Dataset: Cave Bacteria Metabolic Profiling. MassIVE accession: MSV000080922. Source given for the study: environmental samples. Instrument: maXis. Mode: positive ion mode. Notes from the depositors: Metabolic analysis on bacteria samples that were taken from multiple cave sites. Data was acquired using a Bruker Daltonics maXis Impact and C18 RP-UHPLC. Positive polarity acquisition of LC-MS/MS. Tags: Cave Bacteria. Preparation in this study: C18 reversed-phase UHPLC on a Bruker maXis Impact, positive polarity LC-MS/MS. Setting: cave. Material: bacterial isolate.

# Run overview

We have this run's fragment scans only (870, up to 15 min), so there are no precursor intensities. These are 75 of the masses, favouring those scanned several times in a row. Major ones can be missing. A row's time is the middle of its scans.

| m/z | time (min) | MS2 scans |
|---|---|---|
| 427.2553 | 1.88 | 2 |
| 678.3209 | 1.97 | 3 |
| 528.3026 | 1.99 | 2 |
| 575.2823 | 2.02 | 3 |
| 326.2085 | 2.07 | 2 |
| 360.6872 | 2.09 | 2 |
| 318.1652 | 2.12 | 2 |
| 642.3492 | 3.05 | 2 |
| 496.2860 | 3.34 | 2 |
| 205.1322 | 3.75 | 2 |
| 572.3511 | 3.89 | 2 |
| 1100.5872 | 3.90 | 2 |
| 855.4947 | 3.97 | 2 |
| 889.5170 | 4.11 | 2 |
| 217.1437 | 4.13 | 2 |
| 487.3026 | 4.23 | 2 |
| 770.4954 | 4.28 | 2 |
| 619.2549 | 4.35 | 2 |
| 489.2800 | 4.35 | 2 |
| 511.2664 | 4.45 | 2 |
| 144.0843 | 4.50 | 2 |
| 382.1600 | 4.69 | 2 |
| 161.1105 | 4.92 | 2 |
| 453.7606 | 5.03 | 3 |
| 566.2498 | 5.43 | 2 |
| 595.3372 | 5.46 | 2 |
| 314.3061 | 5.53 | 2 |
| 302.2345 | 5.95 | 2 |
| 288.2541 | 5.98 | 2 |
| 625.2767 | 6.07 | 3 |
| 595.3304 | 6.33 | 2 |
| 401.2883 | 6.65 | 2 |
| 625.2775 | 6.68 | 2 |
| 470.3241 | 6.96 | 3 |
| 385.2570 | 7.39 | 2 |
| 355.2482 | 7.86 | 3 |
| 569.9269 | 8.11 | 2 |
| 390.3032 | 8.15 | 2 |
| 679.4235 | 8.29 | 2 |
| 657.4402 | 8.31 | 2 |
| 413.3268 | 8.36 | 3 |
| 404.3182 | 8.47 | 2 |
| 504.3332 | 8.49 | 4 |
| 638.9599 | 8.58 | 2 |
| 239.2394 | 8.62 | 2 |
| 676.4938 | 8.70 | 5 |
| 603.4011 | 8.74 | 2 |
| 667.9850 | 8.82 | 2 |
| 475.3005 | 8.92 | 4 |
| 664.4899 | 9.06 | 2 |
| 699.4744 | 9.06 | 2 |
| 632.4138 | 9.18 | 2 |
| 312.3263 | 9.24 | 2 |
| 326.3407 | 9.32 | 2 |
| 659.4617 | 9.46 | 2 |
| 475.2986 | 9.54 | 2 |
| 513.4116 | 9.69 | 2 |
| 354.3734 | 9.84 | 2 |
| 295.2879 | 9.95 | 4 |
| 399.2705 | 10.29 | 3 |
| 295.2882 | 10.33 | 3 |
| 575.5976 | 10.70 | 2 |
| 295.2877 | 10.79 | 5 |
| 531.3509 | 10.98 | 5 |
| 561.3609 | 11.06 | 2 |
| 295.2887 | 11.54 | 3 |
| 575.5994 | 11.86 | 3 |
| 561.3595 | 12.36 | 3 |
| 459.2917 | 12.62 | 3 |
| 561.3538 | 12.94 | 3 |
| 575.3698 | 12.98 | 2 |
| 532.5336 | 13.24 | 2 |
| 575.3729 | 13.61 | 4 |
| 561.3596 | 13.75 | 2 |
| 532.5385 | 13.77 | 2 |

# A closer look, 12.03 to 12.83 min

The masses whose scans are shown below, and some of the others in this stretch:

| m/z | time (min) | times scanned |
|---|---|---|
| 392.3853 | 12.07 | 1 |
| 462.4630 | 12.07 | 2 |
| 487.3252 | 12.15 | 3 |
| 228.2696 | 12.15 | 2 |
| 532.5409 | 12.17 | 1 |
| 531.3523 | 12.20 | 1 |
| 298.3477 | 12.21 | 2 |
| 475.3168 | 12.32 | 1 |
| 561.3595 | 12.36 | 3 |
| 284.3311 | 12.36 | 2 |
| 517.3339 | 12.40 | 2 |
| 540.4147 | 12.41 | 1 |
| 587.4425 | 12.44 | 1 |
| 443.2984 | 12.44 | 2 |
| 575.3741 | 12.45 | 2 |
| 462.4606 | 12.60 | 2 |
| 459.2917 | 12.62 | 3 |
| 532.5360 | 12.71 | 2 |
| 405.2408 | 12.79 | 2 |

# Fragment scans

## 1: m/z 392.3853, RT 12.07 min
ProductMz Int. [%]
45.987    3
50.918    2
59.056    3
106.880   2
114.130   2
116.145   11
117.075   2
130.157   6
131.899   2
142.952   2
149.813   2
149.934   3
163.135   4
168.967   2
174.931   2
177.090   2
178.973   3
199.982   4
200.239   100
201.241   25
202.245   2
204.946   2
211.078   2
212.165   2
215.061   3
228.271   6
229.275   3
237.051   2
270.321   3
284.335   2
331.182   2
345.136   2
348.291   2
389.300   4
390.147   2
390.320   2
By mass alone: 130.157 C8H20N+, 116.145 C7H18N+. Candidate ion formulas, none certain: C26H50NO+, score 0.27.

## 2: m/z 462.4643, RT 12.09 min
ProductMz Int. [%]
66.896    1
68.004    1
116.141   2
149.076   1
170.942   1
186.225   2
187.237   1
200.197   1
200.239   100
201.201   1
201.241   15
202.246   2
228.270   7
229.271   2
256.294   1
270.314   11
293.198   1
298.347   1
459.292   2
Candidate ion formulas, none certain: C31H60NO+, score 0.63. Assuming C31H60NO+: fragments: 270.314 C18H40N+, 228.270 C15H34N+, 200.239 C13H30N+.

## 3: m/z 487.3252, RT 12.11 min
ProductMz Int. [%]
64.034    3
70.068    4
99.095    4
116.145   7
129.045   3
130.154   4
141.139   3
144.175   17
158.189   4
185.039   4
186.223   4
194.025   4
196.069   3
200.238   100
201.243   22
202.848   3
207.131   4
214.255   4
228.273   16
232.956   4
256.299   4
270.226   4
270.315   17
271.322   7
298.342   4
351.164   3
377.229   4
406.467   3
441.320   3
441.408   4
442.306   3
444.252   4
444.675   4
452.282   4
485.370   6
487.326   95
By mass alone: 144.175 C9H22N+, 116.145 C7H18N+.

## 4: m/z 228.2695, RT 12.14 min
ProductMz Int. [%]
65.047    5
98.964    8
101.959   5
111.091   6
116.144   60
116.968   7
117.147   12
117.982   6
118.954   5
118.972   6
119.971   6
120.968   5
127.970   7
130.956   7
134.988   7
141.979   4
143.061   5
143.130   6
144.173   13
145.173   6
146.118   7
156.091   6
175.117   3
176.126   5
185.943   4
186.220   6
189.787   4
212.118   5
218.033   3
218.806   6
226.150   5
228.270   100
Ion formula probably C15H34N+.

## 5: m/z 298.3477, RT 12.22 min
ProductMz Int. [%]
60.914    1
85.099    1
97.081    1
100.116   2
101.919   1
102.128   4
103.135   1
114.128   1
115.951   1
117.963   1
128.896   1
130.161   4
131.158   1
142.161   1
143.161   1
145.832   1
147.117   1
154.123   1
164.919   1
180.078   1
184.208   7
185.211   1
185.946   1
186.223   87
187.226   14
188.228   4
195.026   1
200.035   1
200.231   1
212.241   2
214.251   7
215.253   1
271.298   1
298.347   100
Candidate ion formulas, none certain: C20H44N+, score 0.52. Top candidate: [M+H]+ of C20H43N. Assuming C20H44N+: assigned ions: 214.251 C14H32N+, 186.223 C12H28N+, 184.208 C12H26N+, 102.128 C6H16N+.

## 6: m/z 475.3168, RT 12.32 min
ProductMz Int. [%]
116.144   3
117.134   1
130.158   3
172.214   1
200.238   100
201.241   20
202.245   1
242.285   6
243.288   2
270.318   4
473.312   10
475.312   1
Candidate ion formulas, none certain: C27H43N2O5+, score 0.22.

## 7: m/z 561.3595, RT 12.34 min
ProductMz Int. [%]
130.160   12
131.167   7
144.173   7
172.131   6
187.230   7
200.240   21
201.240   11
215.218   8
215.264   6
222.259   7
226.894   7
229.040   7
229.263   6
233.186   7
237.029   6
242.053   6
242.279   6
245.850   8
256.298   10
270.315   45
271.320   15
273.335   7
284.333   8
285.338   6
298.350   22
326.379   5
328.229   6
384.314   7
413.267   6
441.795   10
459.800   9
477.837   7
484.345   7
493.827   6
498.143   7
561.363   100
By mass alone: 130.160 C8H20N+.

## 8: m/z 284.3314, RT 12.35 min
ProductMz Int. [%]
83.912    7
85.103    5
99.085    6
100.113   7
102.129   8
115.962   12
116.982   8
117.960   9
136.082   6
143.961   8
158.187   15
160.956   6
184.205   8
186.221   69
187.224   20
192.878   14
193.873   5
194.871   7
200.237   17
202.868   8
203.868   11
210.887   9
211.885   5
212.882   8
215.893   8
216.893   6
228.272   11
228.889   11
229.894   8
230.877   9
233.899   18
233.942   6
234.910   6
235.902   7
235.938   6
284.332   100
Ion formula probably C19H42N+.

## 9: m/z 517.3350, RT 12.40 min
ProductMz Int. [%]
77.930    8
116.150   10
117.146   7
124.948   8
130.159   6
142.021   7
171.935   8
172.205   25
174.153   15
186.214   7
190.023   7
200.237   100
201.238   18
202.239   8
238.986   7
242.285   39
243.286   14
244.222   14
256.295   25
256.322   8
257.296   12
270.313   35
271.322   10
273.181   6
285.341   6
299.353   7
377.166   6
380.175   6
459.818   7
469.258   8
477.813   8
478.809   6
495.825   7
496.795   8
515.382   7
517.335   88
By mass alone: 172.205 C11H26N+, 130.159 C8H20N+.

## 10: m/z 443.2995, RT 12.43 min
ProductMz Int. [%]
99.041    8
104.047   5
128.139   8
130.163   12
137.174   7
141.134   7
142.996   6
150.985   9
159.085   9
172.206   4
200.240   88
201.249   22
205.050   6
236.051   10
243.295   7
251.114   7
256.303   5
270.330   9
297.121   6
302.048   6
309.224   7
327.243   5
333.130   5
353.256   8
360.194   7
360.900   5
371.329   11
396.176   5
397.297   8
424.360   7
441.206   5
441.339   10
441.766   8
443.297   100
By mass alone: 172.206 C11H26N+, 142.996 C5H3O5+.

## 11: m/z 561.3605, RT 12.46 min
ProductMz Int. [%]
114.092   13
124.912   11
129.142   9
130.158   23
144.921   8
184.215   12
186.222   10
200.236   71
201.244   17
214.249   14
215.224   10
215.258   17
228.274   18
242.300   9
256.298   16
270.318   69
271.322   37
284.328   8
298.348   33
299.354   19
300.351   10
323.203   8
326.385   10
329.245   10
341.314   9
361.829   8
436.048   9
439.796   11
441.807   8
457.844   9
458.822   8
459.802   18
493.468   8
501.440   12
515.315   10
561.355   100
Losses from the precursor: C2H6O to 515.315. By mass alone: 130.158 C8H20N+.

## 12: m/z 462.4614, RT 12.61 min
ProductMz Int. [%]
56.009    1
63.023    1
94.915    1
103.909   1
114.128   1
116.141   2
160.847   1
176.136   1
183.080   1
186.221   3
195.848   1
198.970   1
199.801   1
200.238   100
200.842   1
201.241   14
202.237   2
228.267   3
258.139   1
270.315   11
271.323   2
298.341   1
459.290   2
Candidate ion formulas, none certain: C31H60NO+, score 0.28.

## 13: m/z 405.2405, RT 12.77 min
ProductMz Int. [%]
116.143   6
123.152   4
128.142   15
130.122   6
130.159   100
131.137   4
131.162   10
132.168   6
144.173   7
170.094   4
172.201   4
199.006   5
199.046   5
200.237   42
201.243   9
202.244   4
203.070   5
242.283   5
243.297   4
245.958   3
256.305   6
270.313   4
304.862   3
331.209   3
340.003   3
By mass alone: 144.173 C9H22N+, 130.159 C8H20N+, 128.142 C8H18N+, 116.143 C7H18N+.

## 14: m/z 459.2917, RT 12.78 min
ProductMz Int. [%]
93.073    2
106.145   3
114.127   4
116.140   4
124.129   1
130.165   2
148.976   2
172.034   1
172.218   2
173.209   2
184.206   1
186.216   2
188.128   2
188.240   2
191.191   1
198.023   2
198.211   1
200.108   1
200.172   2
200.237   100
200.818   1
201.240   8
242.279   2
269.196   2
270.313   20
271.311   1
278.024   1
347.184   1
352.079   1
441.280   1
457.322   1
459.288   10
Candidate ion formulas, none certain: C23H43N2O5S+, score 0.09.

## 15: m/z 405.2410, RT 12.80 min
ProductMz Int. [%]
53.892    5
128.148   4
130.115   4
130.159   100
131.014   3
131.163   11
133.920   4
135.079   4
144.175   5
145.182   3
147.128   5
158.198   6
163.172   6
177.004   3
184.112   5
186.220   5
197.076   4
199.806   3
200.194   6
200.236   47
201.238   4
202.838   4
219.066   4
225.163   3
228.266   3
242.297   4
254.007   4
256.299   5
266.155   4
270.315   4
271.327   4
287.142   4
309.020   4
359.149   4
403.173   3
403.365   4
By mass alone: 144.175 C9H22N+, 130.159 C8H20N+.

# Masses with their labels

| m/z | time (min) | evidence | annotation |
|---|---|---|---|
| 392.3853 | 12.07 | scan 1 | unknown |
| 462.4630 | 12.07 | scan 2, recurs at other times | unknown (perhaps background, or a peak's tail) |
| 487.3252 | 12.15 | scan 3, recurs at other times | unknown (perhaps background, or a peak's tail) |
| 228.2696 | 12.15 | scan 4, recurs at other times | tentatively C15H34N+ (perhaps background, or a peak's tail) |
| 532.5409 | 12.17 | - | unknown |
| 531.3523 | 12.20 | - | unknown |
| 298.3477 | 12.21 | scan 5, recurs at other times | unknown (perhaps background, or a peak's tail) |
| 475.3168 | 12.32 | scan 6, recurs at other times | unknown (perhaps background, or a peak's tail) |
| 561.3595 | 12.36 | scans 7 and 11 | unknown |
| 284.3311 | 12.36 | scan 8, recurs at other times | tentatively C19H42N+ (perhaps background, or a peak's tail) |
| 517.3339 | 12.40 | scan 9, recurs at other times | unknown (perhaps background, or a peak's tail) |
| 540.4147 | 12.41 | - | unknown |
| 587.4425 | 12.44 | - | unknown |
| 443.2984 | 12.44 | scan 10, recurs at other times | unknown (perhaps background, or a peak's tail) |
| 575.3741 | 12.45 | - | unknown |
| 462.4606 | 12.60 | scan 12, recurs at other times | unknown (perhaps background, or a peak's tail) |
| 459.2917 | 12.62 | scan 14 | unknown |
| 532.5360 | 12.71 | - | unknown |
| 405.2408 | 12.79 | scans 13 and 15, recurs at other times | unknown (perhaps background, or a peak's tail) |